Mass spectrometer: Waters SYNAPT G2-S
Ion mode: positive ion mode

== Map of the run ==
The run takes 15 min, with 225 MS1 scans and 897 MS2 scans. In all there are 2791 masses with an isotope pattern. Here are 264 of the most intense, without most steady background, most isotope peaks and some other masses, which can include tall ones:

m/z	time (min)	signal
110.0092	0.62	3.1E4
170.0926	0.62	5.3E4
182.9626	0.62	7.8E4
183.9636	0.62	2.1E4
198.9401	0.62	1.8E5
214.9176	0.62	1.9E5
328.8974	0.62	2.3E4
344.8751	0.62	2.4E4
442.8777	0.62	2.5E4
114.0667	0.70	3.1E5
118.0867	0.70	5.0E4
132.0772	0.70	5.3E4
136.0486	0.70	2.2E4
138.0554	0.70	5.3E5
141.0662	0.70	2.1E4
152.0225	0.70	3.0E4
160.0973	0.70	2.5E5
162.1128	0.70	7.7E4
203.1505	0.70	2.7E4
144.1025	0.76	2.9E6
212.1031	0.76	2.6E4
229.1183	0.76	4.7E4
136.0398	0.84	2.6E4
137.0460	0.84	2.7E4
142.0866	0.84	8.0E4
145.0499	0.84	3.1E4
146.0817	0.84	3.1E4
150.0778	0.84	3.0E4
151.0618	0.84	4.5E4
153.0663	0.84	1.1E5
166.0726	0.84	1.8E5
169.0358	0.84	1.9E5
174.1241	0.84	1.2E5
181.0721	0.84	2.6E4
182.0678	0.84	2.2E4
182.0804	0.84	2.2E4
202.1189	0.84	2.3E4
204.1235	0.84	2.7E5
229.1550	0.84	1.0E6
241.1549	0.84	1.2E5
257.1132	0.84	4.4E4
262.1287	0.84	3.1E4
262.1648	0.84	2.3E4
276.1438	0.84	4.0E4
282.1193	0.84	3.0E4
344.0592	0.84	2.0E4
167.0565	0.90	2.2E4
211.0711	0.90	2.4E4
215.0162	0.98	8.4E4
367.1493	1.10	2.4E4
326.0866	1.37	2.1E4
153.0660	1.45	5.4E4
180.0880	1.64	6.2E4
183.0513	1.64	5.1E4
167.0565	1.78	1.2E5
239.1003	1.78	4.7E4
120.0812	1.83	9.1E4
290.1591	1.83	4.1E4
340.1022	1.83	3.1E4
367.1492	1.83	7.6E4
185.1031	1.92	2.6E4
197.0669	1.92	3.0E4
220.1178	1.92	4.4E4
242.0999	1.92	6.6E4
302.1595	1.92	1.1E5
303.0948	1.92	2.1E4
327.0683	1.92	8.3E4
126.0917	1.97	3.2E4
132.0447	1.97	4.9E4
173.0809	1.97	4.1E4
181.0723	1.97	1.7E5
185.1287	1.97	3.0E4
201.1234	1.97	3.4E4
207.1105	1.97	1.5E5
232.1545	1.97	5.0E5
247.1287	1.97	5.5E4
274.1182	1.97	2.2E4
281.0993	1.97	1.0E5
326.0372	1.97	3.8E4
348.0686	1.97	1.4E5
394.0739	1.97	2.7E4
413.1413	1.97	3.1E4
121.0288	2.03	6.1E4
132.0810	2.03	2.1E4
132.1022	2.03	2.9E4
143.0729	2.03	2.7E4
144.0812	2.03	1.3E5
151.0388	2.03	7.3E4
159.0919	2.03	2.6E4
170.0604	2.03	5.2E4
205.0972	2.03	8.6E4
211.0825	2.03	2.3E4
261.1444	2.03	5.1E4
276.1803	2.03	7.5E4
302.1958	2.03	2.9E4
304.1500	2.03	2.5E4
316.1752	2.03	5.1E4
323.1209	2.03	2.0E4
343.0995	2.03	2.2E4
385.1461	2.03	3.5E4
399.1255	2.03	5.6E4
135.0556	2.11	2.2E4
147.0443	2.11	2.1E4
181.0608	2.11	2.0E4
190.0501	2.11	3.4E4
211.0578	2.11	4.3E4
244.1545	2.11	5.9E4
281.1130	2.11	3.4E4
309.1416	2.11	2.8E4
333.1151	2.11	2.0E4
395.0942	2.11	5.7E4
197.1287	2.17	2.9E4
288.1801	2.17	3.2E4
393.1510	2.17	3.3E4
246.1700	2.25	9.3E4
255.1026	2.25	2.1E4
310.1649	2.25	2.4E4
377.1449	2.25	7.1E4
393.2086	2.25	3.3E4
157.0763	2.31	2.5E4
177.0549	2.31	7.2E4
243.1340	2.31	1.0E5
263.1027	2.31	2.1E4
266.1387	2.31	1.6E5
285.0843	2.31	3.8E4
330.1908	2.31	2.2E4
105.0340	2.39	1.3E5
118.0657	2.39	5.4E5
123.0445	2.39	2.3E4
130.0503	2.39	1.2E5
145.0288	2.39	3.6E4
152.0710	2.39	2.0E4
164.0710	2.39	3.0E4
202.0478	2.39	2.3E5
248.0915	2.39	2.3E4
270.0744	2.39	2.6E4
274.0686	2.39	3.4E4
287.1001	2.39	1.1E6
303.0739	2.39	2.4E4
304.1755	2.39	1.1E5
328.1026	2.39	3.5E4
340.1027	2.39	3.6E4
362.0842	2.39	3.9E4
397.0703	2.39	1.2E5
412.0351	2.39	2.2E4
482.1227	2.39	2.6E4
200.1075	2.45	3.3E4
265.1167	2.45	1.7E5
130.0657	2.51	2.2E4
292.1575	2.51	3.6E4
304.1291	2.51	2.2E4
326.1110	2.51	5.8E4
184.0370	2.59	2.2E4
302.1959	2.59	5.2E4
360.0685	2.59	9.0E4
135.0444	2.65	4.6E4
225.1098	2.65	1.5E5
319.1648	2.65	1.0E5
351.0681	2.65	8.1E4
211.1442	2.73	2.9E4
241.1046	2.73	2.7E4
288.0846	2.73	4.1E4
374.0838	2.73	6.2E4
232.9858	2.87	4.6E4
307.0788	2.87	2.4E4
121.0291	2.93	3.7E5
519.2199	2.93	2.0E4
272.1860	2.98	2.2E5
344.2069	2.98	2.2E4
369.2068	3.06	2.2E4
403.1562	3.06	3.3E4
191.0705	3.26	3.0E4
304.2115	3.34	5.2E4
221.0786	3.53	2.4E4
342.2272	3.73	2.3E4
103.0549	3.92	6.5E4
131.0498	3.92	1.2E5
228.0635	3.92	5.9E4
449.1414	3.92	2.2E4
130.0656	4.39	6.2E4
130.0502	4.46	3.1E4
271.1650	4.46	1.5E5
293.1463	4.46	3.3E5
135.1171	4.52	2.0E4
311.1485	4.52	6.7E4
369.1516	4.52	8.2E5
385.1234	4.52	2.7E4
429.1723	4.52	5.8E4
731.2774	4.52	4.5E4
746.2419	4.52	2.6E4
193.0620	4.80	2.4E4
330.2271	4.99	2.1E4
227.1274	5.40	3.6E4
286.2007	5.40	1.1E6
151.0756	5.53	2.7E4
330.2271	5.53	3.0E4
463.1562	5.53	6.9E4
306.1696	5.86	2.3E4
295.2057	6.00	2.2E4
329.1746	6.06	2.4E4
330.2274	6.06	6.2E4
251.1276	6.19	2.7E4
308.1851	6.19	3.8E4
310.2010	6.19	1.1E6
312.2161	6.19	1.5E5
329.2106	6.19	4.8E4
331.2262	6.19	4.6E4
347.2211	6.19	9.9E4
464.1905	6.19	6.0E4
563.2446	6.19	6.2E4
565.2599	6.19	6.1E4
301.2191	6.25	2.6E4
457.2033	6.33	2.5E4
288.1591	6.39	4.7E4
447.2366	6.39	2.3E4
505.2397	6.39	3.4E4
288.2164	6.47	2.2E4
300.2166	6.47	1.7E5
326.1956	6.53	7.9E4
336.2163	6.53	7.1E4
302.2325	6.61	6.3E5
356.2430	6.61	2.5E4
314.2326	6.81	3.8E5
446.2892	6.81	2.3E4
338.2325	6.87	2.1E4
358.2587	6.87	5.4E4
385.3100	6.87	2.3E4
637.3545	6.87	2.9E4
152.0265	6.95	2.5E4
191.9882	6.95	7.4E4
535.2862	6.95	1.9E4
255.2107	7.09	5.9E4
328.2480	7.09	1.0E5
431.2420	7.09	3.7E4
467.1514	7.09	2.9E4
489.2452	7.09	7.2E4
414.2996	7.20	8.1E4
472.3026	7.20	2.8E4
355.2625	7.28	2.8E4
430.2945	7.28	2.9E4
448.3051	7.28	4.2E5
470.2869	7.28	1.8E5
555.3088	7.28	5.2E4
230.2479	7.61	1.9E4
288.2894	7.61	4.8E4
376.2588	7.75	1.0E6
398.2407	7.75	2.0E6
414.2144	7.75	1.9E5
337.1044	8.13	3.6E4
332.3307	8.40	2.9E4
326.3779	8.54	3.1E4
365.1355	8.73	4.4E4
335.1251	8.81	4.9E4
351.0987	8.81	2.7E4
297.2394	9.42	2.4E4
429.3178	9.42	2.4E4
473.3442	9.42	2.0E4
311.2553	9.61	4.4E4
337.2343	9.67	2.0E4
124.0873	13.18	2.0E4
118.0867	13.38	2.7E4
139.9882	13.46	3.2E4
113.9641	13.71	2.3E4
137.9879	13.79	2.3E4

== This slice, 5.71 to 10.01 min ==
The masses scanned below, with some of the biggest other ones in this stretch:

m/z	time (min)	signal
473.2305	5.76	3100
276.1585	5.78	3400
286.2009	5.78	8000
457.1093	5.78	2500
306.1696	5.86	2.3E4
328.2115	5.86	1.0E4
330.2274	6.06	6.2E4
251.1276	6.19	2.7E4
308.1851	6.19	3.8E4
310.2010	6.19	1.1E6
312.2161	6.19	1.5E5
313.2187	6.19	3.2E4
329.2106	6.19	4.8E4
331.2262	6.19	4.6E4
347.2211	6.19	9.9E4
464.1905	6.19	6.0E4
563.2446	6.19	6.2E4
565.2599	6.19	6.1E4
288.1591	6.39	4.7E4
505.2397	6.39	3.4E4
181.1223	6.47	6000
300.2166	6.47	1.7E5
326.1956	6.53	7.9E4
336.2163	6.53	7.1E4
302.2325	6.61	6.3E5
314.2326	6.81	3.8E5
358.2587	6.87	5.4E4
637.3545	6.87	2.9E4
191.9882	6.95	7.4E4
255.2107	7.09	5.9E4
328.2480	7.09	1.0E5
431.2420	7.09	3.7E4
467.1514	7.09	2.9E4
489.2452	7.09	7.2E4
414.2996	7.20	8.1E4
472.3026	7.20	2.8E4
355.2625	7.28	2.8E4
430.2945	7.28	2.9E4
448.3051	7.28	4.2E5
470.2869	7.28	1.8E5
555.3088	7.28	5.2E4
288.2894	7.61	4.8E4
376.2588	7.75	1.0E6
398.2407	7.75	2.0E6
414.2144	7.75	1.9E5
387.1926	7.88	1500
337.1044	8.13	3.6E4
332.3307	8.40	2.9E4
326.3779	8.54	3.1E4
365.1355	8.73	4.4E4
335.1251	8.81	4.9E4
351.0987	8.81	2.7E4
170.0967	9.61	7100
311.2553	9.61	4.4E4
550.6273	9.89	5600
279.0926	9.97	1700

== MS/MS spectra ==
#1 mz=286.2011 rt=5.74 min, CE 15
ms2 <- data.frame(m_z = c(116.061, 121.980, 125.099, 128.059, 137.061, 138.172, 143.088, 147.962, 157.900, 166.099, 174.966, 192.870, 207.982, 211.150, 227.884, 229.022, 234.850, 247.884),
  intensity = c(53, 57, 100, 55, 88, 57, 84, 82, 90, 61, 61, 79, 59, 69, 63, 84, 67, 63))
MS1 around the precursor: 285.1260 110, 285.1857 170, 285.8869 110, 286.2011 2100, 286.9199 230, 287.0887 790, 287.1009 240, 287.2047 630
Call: Ion formula probably C15H28NO4+. This scan alone may not settle the call. Some main peaks are unassigned, so the spectrum may be mixed.

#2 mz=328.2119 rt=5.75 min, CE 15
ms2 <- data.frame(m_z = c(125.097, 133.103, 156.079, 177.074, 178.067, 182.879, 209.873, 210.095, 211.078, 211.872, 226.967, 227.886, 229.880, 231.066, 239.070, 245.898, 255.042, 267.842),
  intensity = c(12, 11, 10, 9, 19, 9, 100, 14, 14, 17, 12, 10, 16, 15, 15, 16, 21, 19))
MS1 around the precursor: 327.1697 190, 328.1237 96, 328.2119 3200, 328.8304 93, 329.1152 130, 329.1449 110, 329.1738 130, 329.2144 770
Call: Ion formula probably C17H30NO5+. This ion alone may not settle the call. Some main peaks are unassigned, so the spectrum may be mixed.

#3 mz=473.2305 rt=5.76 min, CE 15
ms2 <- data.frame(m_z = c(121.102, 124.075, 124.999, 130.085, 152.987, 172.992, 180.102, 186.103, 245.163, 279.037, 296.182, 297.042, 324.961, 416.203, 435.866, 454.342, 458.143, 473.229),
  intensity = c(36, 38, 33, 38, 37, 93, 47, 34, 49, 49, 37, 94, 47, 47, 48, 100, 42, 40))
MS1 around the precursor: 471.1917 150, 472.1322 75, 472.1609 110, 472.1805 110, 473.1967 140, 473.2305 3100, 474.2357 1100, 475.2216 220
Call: By mass alone: 121.102 C9H13+.

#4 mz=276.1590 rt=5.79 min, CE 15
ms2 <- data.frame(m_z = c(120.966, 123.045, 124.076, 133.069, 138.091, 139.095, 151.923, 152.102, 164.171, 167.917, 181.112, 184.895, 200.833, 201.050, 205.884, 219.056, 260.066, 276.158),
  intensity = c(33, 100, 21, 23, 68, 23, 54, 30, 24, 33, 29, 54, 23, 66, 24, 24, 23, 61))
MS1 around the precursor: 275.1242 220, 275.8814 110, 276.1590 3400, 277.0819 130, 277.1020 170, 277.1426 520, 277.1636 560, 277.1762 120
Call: Ion formula probably C16H22NO3+. Some main peaks are unassigned, so the spectrum may be mixed.

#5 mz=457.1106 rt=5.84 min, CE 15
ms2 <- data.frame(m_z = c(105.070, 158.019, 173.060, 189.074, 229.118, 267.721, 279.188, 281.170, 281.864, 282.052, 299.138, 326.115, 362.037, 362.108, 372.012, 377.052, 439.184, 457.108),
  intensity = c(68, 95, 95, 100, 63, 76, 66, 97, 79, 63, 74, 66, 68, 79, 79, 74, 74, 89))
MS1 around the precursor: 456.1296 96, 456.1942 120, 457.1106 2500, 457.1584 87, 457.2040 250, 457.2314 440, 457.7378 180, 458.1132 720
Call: Ion formula probably C21H22NaO10+.
Assigned peaks: 457.108 C21H22NaO10+ precursor | 377.052 C17H13O10+ (loss of C4H9Na) | 189.074 C6H14NaO5+ | 173.060 C11H9O2+ | 105.070 C8H9+

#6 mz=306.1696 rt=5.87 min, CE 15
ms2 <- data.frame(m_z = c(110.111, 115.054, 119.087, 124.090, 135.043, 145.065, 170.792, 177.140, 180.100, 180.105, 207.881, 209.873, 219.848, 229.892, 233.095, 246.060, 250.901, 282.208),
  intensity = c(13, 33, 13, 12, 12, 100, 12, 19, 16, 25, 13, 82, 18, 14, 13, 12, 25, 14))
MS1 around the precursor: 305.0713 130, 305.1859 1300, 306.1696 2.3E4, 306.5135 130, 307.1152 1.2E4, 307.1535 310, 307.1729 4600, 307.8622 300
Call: Ion formula probably C17H24NO4+. Some main peaks are unassigned, so the spectrum may be mixed.

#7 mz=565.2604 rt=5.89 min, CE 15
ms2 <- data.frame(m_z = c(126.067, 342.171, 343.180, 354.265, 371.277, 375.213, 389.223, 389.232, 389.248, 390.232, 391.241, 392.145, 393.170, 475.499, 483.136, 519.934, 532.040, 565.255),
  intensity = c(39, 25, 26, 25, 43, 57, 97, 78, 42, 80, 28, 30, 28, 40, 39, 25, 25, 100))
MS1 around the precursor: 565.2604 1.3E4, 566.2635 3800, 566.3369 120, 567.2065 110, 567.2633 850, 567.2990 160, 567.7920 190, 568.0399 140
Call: Precursor loses C6H8O6 to 389.232.

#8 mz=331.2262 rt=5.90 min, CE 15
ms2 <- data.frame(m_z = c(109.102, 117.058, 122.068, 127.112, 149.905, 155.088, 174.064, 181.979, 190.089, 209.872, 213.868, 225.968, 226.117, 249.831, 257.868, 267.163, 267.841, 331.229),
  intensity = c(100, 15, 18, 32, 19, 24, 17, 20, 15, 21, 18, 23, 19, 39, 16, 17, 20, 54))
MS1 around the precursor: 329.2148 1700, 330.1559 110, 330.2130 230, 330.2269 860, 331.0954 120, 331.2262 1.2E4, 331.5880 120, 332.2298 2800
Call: Ion formula probably C21H31O3+. This scan alone may not settle the call. Some main peaks are unassigned, so the spectrum may be mixed.

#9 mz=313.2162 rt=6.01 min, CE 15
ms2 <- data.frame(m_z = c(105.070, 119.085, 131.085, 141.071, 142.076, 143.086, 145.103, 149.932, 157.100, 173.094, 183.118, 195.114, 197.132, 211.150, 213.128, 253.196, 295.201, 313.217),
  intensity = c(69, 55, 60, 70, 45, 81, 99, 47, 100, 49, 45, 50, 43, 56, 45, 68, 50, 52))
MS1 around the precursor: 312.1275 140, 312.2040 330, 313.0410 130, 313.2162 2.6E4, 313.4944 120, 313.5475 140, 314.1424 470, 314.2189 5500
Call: Composition C21H29O2+; not identified further. Class: Steroids and steroid derivatives.
Assigned peaks: 313.217 C21H29O2+ precursor | 253.196 C19H25+ (loss of C2H4O2) | 213.128 C15H17O+ (loss of C6H12O) | 211.150 C16H19+ (loss of C5H10O2) | 197.132 C15H17+ (loss of C6H12O2) | 183.118 C14H15+ (loss of C7H14O2) | 157.100 C12H13+ (loss of C9H16O2) | 143.086 C11H11+ (loss of C10H18O2) | 141.071 C11H9+ (loss of C10H20O2) | 131.085 C10H11+ (loss of C11H18O2) | 119.085 C9H11+ (loss of C12H18O2) | 105.070 C8H9+

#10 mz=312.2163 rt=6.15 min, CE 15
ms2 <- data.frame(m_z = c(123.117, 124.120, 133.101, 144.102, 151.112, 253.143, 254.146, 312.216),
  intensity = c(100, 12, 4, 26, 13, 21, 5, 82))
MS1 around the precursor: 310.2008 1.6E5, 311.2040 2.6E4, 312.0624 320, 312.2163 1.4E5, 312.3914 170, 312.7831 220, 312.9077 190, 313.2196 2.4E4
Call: Composition C17H30NO4+; not identified further.
Ranked candidates for C17H29NO4 [M+H]+: CC(C)=CCCC(C)=CC(=O)OC(CC(=O)[O-])C[N+](C)(C)C (23%) | none of these (77%)
Assigned peaks: 312.216 C17H30NO4+ precursor | 253.143 C14H21O4+ (loss of C3H9N) | 151.112 C10H15O+ (loss of C7H15NO3) | 144.102 C7H14NO2+ (loss of C10H16O2) | 133.101 C10H13+ (loss of C7H17NO4) | 123.117 C9H15+ (loss of C8H15NO4)

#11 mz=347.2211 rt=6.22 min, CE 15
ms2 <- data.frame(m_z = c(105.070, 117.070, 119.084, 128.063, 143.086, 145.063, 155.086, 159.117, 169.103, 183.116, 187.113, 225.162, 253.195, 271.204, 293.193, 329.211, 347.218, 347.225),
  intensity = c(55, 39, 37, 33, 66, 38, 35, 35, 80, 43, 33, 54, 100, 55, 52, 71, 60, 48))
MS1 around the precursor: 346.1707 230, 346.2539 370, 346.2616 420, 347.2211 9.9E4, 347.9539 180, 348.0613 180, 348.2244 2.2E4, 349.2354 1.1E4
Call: Composition C21H31O4+; not identified further.
Assigned peaks: 347.225 C21H31O4+ precursor | 329.211 C21H29O3+ (loss of H2O) | 271.204 C19H27O+ (loss of C2H4O3) | 253.195 C19H25+ (loss of C2H6O4) | 225.162 C17H21+ (loss of C4H10O4) | 187.113 C13H15O+ (loss of C8H16O3) | 183.116 C14H15+ (loss of C7H16O4) | 159.117 C12H15+ (loss of C9H16O4) | 155.086 C12H11+ (loss of C9H20O4) | 143.086 C11H11+ | 117.070 C9H9+ | 105.070 C8H9+

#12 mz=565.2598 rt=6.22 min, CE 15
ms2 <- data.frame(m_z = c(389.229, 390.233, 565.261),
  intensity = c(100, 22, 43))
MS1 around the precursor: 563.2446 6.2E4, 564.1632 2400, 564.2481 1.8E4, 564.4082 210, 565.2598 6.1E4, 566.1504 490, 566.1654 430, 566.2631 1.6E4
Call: Ion C27H42NaO11+, likely [M+Na]+ of C27H42O11; structure open. Class: Steroids and steroid derivatives.
Ranked candidates for C27H42O11 [M+Na]+: Cortolone-3-glucuronide, CC12CC(OC3OC(C(=O)O)C(O)C(O)C3O)CCC1CCC1C2C(=O)CC2(C)C1CCC2(O)C(O)CO (21%) | CC12CCC(O)CC1CCC1C2C(O)CC2(C)C1CCC2(O)C(=O)COC1OC(C(=O)O)C(O)C(O)C1O (11%) | CC12CCC(OC3OC(C(=O)O)C(O)C(O)C3O)CC1CCC1C2C(O)CC2(C)C1CCC2(O)C(=O)CO (8%) | CC12CC(=O)C(OC3OC(C(=O)O)C(O)C(O)C3O)CC1CCC1C2C(O)CC2(C)C1CCC2(O)CCO (5%) | none of these (55%)
Assigned peaks: 565.261 C27H42NaO11+ precursor | 389.229 C21H34NaO5+ (loss of C6H8O6)

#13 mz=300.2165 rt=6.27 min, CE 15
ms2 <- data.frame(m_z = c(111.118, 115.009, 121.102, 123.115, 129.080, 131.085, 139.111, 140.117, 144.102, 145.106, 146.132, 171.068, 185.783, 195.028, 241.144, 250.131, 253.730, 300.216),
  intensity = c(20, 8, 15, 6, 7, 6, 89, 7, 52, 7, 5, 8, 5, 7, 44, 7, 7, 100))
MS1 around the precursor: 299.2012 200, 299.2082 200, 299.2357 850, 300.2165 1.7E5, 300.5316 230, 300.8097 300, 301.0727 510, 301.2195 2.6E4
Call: Composition C16H30NO4+; not identified further. Class: Fatty Acyls.
Assigned peaks: 300.216 C16H30NO4+ precursor | 241.144 C13H21O4+ (loss of C3H9N) | 144.102 C7H14NO2+ (loss of C9H16O2) | 139.111 C9H15O+ (loss of C7H15NO3) | 131.085 C10H11+ | 121.102 C9H13+ (loss of C7H17NO4) | 111.118 C8H15+ (loss of C8H15NO4)

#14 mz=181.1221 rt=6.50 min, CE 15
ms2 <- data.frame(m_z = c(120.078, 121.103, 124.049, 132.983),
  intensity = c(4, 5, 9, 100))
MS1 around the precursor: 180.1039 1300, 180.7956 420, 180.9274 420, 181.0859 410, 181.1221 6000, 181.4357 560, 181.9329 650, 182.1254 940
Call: Ion formula probably C11H17O2+. This spectrum alone may not be enough to confirm it. Some main peaks are unassigned, so the spectrum may be mixed. The spectrum may be mixed.

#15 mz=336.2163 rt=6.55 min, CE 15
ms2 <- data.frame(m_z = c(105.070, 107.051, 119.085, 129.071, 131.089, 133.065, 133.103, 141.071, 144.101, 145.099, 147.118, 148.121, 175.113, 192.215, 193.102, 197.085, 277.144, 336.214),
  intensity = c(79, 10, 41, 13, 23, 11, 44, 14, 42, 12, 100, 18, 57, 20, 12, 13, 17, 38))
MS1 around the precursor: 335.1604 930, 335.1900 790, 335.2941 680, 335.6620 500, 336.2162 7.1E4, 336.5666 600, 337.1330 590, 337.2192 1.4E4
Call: Composition C19H30NO4+; not identified further.
Assigned peaks: 336.214 C19H30NO4+ precursor | 277.144 C16H21O4+ (loss of C3H9N) | 175.113 C12H15O+ (loss of C7H15NO3) | 147.118 C11H15+ (loss of C8H15NO4) | 141.071 C11H9+ | 133.103 C10H13+ | 133.065 C9H9O+ | 129.071 C10H9+ | 119.085 C9H11+ | 105.070 C8H9+

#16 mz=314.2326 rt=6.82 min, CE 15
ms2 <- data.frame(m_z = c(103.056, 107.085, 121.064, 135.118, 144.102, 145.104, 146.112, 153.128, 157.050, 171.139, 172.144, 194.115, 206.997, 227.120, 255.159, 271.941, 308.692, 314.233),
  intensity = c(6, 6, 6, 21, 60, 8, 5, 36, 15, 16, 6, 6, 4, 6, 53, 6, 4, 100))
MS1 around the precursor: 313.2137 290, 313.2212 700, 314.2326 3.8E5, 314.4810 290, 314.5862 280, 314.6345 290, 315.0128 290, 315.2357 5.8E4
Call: Composition C17H32NO4+; not identified further. Class: Fatty Acyls.
Assigned peaks: 314.233 C17H32NO4+ precursor | 255.159 C14H23O4+ (loss of C3H9N) | 171.139 C10H19O2+ (loss of C7H13NO2) | 157.050 C7H9O4+ (loss of C10H23N) | 153.128 C10H17O+ (loss of C7H15NO3) | 144.102 C7H14NO2+ (loss of C10H18O2) | 135.118 C10H15+ (loss of C7H17NO4) | 121.064 C8H9O+ | 107.085 C8H11+

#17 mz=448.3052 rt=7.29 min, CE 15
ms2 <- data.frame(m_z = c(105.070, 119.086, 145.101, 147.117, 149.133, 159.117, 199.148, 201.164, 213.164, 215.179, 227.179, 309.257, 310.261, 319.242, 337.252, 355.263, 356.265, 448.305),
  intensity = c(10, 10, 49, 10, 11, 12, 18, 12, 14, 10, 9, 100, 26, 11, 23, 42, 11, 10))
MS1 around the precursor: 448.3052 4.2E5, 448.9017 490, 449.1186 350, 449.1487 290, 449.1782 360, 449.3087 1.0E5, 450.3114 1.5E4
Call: Composition C26H42NO5+; not identified further. Class: Steroids and steroid derivatives.
Assigned peaks: 448.305 C26H42NO5+ precursor | 355.263 C24H35O2+ (loss of C2H7NO3) | 337.252 C24H33O+ | 319.242 C24H31+ | 309.257 C23H33+ (loss of C3H9NO5) | 227.179 C17H23+ | 215.179 C16H23+ | 213.164 C16H21+ | 201.164 C15H21+ | 199.148 C15H19+ | 159.117 C12H15+ | 149.133 C11H17+ | 147.117 C11H15+ | 145.101 C11H13+ | 119.086 C9H11+ | 105.070 C8H9+

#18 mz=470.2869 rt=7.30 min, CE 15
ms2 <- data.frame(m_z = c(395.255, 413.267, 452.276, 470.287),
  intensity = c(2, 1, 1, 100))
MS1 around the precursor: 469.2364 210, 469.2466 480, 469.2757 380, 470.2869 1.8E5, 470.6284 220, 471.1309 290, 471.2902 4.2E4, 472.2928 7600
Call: Ion C26H41NNaO5+, likely [M+Na]+ of C26H41NO5; structure open. Class: Steroids and steroid derivatives.
Ranked candidates for C26H41NO5 [M+Na]+: CC(CCC(=O)NCC(=O)O)C1CCC2C3CCC4CC(=O)CCC4(C)C3CC(O)C12C (in silico) (14%) | none of these (86%)
Assigned peaks: 470.287 C26H41NNaO5+ precursor | 452.276 C26H39NNaO4+ (loss of H2O) | 395.255 C24H36NaO3+ (loss of C2H5NO2)

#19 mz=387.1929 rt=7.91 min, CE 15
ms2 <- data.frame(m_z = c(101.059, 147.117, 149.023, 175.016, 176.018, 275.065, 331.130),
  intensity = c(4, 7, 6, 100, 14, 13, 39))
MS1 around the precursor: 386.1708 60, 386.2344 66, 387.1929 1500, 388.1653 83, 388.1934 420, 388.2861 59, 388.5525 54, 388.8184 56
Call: Ion formula probably C19H32O6P+.
Ranked candidates for C19H31O6P [M+H]+: CC(C)(C)c1ccc(OP2(=O)OCC(CO)(CO)CO2)c(C(C)(C)C)c1 (in silico) (18%) | none of these (82%)
Assigned peaks: 331.130 C15H24O6P+ (loss of C4H8) | 175.016 C6H8O4P+ | 149.023 C8H5O3+ | 147.117 C11H15+ | 101.059 C5H9O2+

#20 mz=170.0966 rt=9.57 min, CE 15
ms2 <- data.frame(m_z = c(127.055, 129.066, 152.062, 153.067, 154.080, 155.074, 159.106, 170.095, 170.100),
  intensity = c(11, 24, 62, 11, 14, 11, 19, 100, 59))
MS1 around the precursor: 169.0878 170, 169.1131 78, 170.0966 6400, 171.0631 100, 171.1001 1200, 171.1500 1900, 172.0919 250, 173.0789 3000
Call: Composition C12H12N+; not identified further.
Assigned peaks: 170.095 C12H12N+ precursor | 127.055 C10H7+ (loss of C2H5N)

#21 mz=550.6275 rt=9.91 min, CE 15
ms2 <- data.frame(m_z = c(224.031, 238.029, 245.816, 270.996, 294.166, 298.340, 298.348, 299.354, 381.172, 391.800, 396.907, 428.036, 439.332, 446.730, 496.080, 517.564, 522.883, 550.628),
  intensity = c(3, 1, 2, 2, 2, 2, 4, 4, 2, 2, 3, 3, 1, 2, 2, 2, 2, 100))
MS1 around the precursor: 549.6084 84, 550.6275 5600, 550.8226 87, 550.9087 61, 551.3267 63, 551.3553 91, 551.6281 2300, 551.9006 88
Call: Ion formula probably C38H80N+.

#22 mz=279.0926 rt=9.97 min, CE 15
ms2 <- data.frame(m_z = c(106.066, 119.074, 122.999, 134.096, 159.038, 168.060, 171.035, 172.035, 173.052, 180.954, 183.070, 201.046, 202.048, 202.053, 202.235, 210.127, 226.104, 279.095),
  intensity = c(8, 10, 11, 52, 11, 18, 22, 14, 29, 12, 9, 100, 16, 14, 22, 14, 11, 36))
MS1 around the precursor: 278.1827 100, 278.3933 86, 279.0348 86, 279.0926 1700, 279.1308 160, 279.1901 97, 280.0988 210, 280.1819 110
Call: Triphenylphosphine oxide, O=P(c1ccccc1)(c1ccccc1)c1ccccc1; C18H15OP, [M+H]+. No standard was run. Class: Benzene and substituted derivatives.
Ranked candidates for C18H15OP [M+H]+: Triphenylphosphine oxide, O=P(c1ccccc1)(c1ccccc1)c1ccccc1 (100%) | none of these (0%)
Assigned peaks: 279.095 C18H16OP+ precursor | 201.046 C12H10OP+ (piece *P(=O)(c1ccccc1)c1ccccc1) | 122.999 C6H4OP+ (loss of C12H12)

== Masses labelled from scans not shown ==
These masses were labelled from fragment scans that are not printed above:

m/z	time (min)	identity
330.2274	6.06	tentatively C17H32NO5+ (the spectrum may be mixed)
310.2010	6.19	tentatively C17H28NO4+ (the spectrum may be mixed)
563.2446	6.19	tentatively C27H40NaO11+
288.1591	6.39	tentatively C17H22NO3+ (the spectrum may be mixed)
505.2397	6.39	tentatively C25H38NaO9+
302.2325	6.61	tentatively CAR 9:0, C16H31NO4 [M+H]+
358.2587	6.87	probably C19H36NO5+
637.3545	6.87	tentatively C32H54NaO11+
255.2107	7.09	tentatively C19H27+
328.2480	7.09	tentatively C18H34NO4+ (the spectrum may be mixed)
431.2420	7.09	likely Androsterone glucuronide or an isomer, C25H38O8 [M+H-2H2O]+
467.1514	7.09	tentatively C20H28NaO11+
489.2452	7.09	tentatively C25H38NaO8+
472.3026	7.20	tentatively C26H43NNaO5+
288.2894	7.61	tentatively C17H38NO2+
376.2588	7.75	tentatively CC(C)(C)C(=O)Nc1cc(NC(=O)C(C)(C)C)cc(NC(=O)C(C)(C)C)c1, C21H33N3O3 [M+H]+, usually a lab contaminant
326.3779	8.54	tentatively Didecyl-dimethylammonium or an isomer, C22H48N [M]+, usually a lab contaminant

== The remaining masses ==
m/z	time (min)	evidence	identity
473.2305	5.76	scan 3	unknown
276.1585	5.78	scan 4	tentatively C16H22NO3+ (the spectrum may be mixed)
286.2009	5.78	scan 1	tentatively C15H28NO4+ (the spectrum may be mixed)
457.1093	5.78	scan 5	tentatively C21H22NaO10+
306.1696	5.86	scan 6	tentatively C17H24NO4+ (the spectrum may be mixed)
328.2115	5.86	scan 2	tentatively C17H30NO5+ (the spectrum may be mixed)
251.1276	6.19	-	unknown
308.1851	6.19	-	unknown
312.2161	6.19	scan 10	C17H30NO4+
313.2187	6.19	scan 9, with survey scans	probably an isotope peak of 312.2161, and not the ion that its scan alone suggests
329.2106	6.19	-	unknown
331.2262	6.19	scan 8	tentatively C21H31O3+ (the spectrum may be mixed)
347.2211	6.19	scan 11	C21H31O4+
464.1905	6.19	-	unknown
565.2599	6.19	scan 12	probably C27H42O11 [M+Na]+
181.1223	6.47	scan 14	tentatively C11H17O2+ (the spectrum may be mixed)
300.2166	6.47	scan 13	C16H30NO4+
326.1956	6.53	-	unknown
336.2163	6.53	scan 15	C19H30NO4+
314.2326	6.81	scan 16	C17H32NO4+
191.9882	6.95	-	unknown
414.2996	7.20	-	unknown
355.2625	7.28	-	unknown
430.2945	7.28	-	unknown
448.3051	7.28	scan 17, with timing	probably [M+H]+ of the molecule that gives 470.2869 (C26H41NO5)
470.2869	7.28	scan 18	probably C26H41NO5 [M+Na]+
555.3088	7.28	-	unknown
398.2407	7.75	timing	probably [M+Na]+ of the molecule that gives 376.2588 (C21H33N3O3), usually a lab contaminant
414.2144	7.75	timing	probably [M+K]+ of the molecule that gives 376.2588 (C21H33N3O3), usually a lab contaminant
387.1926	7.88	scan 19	tentatively C19H32O6P+
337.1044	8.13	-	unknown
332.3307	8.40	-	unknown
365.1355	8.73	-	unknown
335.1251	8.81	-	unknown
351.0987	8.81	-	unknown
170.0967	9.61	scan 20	C12H12N+
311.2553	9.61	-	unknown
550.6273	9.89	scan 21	tentatively C38H80N+
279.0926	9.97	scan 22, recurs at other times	Triphenylphosphine oxide, C18H15OP [M+H]+, usually a lab contaminant (perhaps background, or a peak's tail)

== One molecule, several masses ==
- At 7.28 min, 2 masses probably come from one molecule, C26H41NO5: 470.2869 [M+Na]+ and 448.3051 [M+H]+.
- At 7.75 min, 3 masses probably come from one molecule, tentatively CC(C)(C)C(=O)Nc1cc(NC(=O)C(C)(C)C)cc(NC(=O)C(C)(C)C)c1 (C21H33N3O3), usually a lab contaminant: 376.2588 [M+H]+, 398.2407 [M+Na]+ and 414.2144 [M+K]+.